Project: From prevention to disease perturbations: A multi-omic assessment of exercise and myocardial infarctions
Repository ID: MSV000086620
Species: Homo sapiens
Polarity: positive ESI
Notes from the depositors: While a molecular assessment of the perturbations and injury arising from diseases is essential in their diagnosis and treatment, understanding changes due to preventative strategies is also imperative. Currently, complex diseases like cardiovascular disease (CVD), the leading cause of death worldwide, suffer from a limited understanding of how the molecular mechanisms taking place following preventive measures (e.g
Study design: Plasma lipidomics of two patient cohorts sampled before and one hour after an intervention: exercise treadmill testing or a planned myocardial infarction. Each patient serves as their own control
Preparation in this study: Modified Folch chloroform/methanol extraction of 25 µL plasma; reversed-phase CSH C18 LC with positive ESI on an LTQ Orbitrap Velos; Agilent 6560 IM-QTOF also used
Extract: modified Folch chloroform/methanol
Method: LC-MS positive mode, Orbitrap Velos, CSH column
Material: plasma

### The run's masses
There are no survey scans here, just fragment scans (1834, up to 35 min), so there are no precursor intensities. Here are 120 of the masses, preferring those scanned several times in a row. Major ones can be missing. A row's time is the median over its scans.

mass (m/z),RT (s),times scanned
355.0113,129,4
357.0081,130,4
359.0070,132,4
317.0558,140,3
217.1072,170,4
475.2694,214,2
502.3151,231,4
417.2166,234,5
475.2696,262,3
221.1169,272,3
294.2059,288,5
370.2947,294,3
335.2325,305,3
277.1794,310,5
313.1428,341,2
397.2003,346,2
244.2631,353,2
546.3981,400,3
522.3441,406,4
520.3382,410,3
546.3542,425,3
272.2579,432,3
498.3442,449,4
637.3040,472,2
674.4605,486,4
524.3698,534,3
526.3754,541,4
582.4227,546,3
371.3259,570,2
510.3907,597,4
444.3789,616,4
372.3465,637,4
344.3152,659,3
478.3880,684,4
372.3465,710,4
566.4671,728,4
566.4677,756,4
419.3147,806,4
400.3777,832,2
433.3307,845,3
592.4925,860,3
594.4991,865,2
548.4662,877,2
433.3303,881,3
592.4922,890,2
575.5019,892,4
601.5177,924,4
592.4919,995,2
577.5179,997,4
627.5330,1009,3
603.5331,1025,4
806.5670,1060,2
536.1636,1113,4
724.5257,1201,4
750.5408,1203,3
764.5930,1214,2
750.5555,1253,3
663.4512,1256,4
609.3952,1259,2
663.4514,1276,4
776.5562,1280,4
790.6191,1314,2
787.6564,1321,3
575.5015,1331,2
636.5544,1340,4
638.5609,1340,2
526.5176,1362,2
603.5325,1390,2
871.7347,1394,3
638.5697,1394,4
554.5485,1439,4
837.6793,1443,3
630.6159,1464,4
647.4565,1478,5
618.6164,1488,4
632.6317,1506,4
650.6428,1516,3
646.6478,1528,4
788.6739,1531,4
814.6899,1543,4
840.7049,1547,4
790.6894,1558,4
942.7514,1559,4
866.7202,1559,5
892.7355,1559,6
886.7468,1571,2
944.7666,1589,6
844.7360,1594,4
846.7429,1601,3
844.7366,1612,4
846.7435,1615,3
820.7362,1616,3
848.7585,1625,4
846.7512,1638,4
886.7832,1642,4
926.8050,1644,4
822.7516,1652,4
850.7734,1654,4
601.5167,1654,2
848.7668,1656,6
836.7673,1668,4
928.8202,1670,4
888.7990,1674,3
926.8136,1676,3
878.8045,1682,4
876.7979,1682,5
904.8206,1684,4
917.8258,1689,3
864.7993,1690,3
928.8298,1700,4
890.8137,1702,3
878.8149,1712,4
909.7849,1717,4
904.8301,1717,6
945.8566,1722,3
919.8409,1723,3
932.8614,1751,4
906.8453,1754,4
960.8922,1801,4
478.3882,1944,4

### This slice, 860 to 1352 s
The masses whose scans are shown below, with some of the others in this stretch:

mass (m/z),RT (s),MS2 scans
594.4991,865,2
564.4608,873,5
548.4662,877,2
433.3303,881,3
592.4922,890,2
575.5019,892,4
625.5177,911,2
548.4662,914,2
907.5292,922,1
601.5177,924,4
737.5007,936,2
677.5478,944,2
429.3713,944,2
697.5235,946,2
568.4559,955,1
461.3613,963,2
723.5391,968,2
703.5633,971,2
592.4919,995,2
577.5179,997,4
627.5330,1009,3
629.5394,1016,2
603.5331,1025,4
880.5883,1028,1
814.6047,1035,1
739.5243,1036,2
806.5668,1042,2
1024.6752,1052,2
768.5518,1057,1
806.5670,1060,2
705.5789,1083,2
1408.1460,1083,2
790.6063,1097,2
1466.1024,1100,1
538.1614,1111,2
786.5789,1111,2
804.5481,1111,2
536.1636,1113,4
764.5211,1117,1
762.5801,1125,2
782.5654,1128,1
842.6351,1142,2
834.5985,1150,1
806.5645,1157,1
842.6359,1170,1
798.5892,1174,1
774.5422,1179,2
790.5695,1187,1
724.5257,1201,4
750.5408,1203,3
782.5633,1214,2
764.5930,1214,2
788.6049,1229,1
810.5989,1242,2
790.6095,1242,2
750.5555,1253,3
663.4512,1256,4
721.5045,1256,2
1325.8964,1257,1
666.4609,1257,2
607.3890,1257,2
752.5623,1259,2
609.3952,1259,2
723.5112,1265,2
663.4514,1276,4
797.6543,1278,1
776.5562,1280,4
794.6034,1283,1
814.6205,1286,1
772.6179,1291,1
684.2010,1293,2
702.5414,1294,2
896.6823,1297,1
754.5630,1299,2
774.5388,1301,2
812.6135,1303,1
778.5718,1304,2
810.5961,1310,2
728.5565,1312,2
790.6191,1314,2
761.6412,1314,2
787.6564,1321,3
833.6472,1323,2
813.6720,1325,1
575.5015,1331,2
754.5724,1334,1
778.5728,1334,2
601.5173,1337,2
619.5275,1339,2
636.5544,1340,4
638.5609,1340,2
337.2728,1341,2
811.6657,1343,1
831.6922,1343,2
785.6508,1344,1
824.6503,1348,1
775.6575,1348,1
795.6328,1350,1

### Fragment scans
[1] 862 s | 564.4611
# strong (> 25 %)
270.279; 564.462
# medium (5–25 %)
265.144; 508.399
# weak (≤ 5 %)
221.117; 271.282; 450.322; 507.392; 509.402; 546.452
Formula C34H61NO5 ([M+H]+), rings plus double bonds: 5. No structure assigned.
Peak formulas, by exact mass: 564.462: C34H62NO5+ precursor; 546.452: C34H60NO4+ (H2O lost); 508.399: C30H54NO5+ (C4H8 lost); 270.279: C17H36NO+; 265.144: C15H21O4+; 221.117: C13H17O3+

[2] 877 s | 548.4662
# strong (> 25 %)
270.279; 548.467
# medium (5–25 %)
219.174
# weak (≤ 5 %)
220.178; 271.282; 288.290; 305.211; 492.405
Precursor ion composition C34H62NO4+; no structure assigned.
Peak formulas, by exact mass: 548.467: C34H62NO4+ precursor; 305.211: C19H29O3+; 270.279: C17H36NO+; 219.174: C15H23O+

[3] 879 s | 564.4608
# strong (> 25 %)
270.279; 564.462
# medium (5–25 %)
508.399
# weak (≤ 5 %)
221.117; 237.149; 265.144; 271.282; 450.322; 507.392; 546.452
Formula only (level 4): C34H61NO5, [M+H]+.
Peak formulas, by exact mass: 564.462: C34H62NO5+ precursor; 546.452: C34H60NO4+ (H2O lost); 508.399: C30H54NO5+ (C4H8 lost); 450.322: C26H44NO5+; 270.279: C17H36NO+; 265.144: C15H21O4+; 237.149: C14H21O3+; 221.117: C13H17O3+

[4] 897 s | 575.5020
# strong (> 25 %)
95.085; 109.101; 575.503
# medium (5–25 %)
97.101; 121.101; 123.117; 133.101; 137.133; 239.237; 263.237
The ion is C37H67O4+.
Peak formulas, by exact mass: 575.503: C37H67O4+ precursor; 263.237: C18H31O+; 239.237: C16H31O+; 137.133: C10H17+; 133.101: C10H13+; 123.117: C9H15+; 121.101: C9H13+; 109.101: C8H13+; 97.101: C7H13+; 95.085: C7H11+

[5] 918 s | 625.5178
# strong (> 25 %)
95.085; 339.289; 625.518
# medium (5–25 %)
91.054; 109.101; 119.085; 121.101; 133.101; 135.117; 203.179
Ion C41H69O4+, likely [M+H-H2O]+ of C41H70O5; structure open.
Peak formulas, by exact mass: 625.518: C41H69O4+ precursor; 339.289: C21H39O3+; 203.179: C15H23+; 135.117: C10H15+; 133.101: C10H13+; 121.101: C9H13+; 119.085: C9H11+; 109.101: C8H13+; 95.085: C7H11+; 91.054: C7H7+

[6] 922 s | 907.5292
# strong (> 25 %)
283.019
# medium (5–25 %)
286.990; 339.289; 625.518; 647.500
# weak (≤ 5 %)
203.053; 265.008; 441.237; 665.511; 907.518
Ion C47H81NaO13P+, likely [M+Na]+ of C47H81O13P; structure open.
Peak formulas, by exact mass: 339.289: C21H39O3+; 283.019: C6H13NaO9P+; 265.008: C6H11NaO8P+

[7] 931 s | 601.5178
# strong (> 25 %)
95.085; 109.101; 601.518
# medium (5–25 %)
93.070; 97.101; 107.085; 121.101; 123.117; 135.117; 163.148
Ion C39H69O4+, likely [M+H-H2O]+ of C39H70O5; structure open.
Peak formulas, by exact mass: 601.518: C39H69O4+ precursor; 163.148: C12H19+; 135.117: C10H15+; 123.117: C9H15+; 121.101: C9H13+; 109.101: C8H13+; 107.085: C8H11+; 97.101: C7H13+; 95.085: C7H11+; 93.070: C7H9+

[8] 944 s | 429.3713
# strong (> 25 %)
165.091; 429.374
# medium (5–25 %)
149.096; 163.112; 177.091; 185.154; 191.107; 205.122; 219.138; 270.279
The ion is C29H49O2+.
Peak formulas, by exact mass: 429.374: C29H49O2+ precursor; 219.138: C14H19O2+; 205.122: C13H17O2+; 191.107: C12H15O2+; 185.154: C11H21O2+; 177.091: C11H13O2+; 165.091: C10H13O2+; 163.112: C11H15O+; 149.096: C10H13O+

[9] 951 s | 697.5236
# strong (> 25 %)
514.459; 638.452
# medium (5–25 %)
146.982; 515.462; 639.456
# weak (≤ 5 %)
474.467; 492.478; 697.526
[M+Na]+ of SM 32:1;O2, C37H75N2O6P.
Peak formulas, by exact mass: 697.526: C37H75N2NaO6P+ precursor; 638.452: C34H66NNaO6P+ (C3H9N lost); 514.459: C32H61NNaO2+; 146.982: C2H5NaO4P+

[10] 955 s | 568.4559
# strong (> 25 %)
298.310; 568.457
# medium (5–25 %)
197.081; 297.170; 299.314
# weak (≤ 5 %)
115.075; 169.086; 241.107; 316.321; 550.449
Best formula C33H61NO6 as [M+H]+; not identified further.
Peak formulas, by exact mass: 568.457: C33H62NO6+ precursor; 298.310: C19H40NO+; 297.170: C16H25O5+; 197.081: C10H13O4+

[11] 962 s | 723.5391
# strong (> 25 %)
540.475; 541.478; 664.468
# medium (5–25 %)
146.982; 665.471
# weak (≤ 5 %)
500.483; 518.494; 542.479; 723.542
Ion C39H77N2NaO6P+, likely [M+Na]+ of C39H77N2O6P; structure open.
Peak formulas, by exact mass: 723.542: C39H77N2NaO6P+ precursor; 664.468: C36H68NNaO6P+ (C3H9N lost); 146.982: C2H5NaO4P+

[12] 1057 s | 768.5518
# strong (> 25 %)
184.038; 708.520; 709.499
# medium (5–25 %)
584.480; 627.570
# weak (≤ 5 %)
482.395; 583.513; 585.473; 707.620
The ion is C43H79NO8P+.
Peak formulas, by exact mass: 627.570: C42H75O3+; 184.038: C11H6NO2+

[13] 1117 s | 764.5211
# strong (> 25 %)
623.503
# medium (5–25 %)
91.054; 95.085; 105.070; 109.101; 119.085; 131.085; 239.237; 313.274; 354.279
Level 3: PE 38:6 | C43H74NO8P | [M+H]+.
Peak formulas, by exact mass: 623.503: C41H67O4+; 354.279: C24H36NO+; 313.274: C19H37O3+; 239.237: C16H31O+; 131.085: C10H11+; 119.085: C9H11+; 109.101: C8H13+; 105.070: C8H9+; 95.085: C7H11+; 91.054: C7H7+

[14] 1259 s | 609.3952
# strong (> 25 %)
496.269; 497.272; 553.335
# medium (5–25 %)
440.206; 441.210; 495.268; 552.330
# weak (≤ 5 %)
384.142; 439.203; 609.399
Ion formula probably C38H56O4P+. The selected precursor is its M+2 isotope peak.

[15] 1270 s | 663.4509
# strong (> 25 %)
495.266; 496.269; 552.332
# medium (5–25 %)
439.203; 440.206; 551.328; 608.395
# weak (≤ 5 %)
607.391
[M+H]+ of C42H63O4P, probably Tris(2,4-di-tert-butylphenyl)phosphate, CC(C)(C)c1ccc(OP(=O)(Oc2ccc(C(C)(C)C)cc2C(C)(C)C)Oc2ccc(C(C)(C)C)cc2C(C)(C)C)c(C(C)(C)C)c1.

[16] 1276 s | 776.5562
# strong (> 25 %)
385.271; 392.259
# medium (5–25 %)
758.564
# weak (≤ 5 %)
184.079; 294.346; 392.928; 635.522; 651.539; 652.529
Ion C45H79NO7P+, likely [M+H]+ of C45H78NO7P; structure open.
Peak formulas, by exact mass: 392.259: C26H34NO2+; 385.271: C18H42O6P+

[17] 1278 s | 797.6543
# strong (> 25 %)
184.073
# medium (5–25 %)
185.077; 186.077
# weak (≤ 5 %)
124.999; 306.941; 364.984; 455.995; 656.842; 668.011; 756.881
The ion is C46H90N2O6P+.
Peak formulas, by exact mass: 184.073: C5H15NO4P+

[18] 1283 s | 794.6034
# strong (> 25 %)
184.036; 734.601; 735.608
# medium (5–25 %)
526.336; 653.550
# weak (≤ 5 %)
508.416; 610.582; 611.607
Probably PC O-38:5, C46H84NO7P, as [M+H]+. This scan alone may not settle the call.
Peak formulas, by exact mass: 653.550: C43H73O4+; 184.036: C4H11NO5P+

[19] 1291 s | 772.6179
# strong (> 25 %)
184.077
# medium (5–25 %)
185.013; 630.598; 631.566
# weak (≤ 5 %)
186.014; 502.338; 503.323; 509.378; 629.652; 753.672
The ion is C44H87NO7P+.

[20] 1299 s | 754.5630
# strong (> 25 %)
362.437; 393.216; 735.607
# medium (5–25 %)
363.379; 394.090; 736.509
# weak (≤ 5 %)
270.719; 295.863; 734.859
Ion formula probably C43H79NO7P+. The selected precursor is its M+2 isotope peak.

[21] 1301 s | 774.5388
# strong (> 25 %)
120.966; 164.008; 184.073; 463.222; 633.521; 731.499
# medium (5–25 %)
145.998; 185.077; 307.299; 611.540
Ion formula probably C43H78NNaO7P+. Likely class: Glycerophospholipids. This scan alone may not settle the call.
Peak formulas, by exact mass: 731.499: C41H73NaO7P+ (C2H5N lost); 611.540: C41H71O3+; 463.222: C23H37NaO6P+; 307.299: C21H39O+; 164.008: C2H8NNaO4P+; 145.998: C2H6NNaO3P+

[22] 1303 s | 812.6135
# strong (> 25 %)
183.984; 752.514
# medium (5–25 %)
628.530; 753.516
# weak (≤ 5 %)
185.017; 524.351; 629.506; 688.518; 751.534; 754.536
Ion formula probably C46H87NO8P+. This scan alone may not settle the call. Much of the strong signal is not assigned to this ion.

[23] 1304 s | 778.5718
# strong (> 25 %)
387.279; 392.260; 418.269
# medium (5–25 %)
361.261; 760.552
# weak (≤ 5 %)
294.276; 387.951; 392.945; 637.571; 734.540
Ion formula probably C45H81NO7P+. This scan alone may not settle the call.

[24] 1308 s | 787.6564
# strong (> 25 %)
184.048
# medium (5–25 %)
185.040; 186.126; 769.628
Ion formula probably C45H90N2O6P+. The selected precursor is its M+2 isotope peak.

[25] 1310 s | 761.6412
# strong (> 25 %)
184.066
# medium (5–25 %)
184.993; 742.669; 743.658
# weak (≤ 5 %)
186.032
Ion formula probably C43H88N2O6P+. The selected precursor is its M+2 isotope peak.

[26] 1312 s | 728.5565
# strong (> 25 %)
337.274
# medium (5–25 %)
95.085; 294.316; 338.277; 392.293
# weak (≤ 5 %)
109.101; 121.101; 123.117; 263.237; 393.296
The ion is C41H79NO7P+.
Peak formulas, by exact mass: 392.293: C20H43NO4P+; 337.274: C21H37O3+; 294.316: C20H40N+; 109.101: C8H13+; 95.085: C7H11+

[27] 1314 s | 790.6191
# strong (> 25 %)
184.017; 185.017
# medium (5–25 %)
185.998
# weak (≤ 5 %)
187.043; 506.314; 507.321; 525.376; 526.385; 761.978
A weak lead: PC 36:1, C44H86NO8P, [M+H]+. The selected precursor is its M+2 isotope peak.

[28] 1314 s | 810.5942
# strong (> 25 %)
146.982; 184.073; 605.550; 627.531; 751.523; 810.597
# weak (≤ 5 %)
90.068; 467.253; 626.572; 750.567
Ion formula probably C44H86NNaO8P+. This scan alone may not settle the call.
Peak formulas, by exact mass: 810.597: C44H86NNaO8P+ precursor; 751.523: C41H77NaO8P+ (C3H9N lost); 627.531: C39H72NaO4+; 605.550: C39H73O4+; 146.982: C2H5NaO4P+

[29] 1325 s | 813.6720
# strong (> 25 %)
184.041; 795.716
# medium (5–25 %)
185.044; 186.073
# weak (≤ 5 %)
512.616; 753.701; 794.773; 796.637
Ion formula probably C47H92N2O6P+. The selected precursor is its M+2 isotope peak.

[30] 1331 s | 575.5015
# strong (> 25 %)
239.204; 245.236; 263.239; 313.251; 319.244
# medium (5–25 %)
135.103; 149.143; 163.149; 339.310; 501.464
The ion is C37H67O4+. This scan alone may not settle the call.

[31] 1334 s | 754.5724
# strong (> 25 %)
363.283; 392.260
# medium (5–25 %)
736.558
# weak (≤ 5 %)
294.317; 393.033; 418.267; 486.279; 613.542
Ion formula probably C43H81NO7P+.

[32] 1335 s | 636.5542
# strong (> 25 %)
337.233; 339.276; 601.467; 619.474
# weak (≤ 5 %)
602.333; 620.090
Ion formula probably C39H74NO5+. This scan alone may not settle the call. Much of the strong signal is not assigned to this ion.

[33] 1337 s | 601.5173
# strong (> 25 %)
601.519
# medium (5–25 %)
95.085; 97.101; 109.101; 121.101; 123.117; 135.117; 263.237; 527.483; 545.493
Ion formula probably C39H69O4+.
Peak formulas, by exact mass: 601.519: C39H69O4+ precursor; 545.493: C36H65O3+ (C3H4O lost); 527.483: C36H63O2+ (C3H6O2 lost); 263.237: C18H31O+; 135.117: C10H15+; 123.117: C9H15+; 121.101: C9H13+; 109.101: C8H13+; 97.101: C7H13+; 95.085: C7H11+

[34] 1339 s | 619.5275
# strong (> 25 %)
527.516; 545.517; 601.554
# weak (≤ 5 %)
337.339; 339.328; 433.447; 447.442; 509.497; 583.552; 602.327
Reads as inorganic or metal-containing ion.

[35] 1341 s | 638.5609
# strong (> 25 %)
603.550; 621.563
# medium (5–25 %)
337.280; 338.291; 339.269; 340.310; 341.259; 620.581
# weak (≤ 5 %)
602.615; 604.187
Ion formula probably C39H74NO5+. The selected precursor is its M+2 isotope peak.

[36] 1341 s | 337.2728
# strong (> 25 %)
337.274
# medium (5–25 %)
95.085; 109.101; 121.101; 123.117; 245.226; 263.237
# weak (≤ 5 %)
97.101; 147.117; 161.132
The ion is C21H37O3+.
Peak formulas, by exact mass: 337.274: C21H37O3+ precursor; 263.237: C18H31O+ (C3H6O2 lost); 245.226: C18H29+ (C3H8O3 lost); 161.132: C12H17+; 147.117: C11H15+; 123.117: C9H15+; 121.101: C9H13+; 109.101: C8H13+; 97.101: C7H13+; 95.085: C7H11+

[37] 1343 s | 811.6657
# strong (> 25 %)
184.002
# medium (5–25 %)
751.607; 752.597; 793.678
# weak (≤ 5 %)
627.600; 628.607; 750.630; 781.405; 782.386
Ion formula probably C47H92N2O6P+. This scan alone may not settle the call.

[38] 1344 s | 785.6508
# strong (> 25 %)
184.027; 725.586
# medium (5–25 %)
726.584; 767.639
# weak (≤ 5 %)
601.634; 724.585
Ion formula probably C45H90N2O6P+.

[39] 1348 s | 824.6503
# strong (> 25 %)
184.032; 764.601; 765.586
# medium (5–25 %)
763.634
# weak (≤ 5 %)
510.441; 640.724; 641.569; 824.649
Ion formula probably C48H91NO7P+.

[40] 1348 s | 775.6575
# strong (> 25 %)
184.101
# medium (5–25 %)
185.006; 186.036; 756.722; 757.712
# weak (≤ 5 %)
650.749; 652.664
Probably SM 39:1;O2, C44H89N2O6P, as [M+H]+. The selected precursor is its M+2 isotope peak.

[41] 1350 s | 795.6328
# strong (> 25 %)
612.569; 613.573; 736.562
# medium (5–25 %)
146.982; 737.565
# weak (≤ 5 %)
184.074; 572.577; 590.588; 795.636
Ion C44H89N2NaO6P+, likely [M+Na]+ of C44H89N2O6P; structure open. Likely class: Sphingolipids.
Peak formulas, by exact mass: 795.636: C44H89N2NaO6P+ precursor; 736.562: C41H80NNaO6P+ (C3H9N lost); 146.982: C2H5NaO4P+

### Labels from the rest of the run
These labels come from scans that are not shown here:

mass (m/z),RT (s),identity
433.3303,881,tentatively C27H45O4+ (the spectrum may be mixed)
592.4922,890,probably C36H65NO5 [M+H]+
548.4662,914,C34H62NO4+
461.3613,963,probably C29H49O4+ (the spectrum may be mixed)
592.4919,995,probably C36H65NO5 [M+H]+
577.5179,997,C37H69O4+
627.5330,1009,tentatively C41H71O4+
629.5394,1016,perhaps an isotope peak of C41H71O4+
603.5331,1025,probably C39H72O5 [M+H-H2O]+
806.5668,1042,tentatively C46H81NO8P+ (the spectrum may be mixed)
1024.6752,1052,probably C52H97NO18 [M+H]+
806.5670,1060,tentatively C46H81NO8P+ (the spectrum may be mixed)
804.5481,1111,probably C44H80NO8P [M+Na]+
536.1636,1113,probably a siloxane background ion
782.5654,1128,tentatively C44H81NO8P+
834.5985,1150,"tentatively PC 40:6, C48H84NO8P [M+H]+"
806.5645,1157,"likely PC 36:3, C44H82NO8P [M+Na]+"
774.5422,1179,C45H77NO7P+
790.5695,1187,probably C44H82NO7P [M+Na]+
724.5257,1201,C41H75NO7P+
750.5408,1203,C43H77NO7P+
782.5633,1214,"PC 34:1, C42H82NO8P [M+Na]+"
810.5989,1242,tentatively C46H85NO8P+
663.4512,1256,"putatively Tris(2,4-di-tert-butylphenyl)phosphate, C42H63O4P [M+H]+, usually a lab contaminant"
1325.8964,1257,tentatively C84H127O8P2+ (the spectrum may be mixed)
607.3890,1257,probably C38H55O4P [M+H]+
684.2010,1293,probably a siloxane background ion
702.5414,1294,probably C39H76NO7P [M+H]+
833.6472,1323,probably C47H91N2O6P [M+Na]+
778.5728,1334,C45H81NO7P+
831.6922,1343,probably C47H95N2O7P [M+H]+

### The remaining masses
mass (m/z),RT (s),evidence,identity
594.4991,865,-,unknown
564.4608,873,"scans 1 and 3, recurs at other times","probably C34H61NO5 [M+H]+ (perhaps background, or a peak's tail)"
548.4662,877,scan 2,C34H62NO4+
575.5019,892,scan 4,C37H67O4+
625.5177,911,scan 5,probably C41H70O5 [M+H-H2O]+
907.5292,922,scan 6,probably C47H81O13P [M+Na]+
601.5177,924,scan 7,probably C39H70O5 [M+H-H2O]+
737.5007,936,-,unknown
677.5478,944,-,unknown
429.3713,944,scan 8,C29H49O2+
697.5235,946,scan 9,"SM 32:1;O2, C37H75N2O6P [M+Na]+"
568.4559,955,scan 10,probably C33H61NO6 [M+H]+
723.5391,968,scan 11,probably C39H77N2O6P [M+Na]+
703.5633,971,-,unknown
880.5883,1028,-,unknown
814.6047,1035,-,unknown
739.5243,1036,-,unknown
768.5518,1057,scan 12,C43H79NO8P+
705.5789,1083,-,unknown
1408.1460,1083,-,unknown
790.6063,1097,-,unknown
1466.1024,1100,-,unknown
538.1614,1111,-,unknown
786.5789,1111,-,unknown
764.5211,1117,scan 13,"PE 38:6, C43H74NO8P [M+H]+"
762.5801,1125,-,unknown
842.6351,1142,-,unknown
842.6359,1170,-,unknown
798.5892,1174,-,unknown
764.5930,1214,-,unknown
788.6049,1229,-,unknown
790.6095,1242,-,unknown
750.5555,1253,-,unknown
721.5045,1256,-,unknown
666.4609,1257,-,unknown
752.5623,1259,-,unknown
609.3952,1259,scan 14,perhaps an isotope peak of C38H56O4P+
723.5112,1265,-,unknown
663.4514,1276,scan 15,"likely Tris(2,4-di-tert-butylphenyl)phosphate, C42H63O4P [M+H]+, usually a lab contaminant"
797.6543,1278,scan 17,C46H90N2O6P+
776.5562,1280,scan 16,probably C45H78NO7P [M+H]+
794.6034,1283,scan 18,"likely PC O-38:5, C46H84NO7P [M+H]+"
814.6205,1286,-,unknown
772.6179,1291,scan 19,probably C44H87NO7P+
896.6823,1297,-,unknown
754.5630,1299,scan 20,perhaps an isotope peak of C43H79NO7P+
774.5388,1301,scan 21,tentatively C43H78NNaO7P+
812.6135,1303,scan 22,tentatively C46H87NO8P+ (the spectrum may be mixed)
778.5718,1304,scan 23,tentatively C45H81NO7P+
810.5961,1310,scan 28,tentatively C44H86NNaO8P+
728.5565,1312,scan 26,C41H79NO7P+
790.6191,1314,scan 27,perhaps an isotope peak of C44H87NO8P+
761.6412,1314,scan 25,perhaps an isotope peak of C43H88N2O6P+
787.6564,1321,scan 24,perhaps an isotope peak of C45H90N2O6P+
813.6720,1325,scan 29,perhaps an isotope peak of C47H92N2O6P+
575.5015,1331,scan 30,probably C37H67O4+
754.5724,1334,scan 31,tentatively C43H81NO7P+
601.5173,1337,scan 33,tentatively C39H69O4+
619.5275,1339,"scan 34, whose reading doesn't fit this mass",unknown
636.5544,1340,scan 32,tentatively C39H74NO5+ (the spectrum may be mixed)
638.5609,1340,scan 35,perhaps an isotope peak of C39H74NO5+
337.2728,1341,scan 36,C21H37O3+
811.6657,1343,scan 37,tentatively C47H92N2O6P+
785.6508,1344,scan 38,tentatively C45H90N2O6P+
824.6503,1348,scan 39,tentatively C48H91NO7P+
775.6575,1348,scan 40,perhaps an isotope peak of C44H90N2O6P+
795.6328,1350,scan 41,probably C44H89N2O6P [M+Na]+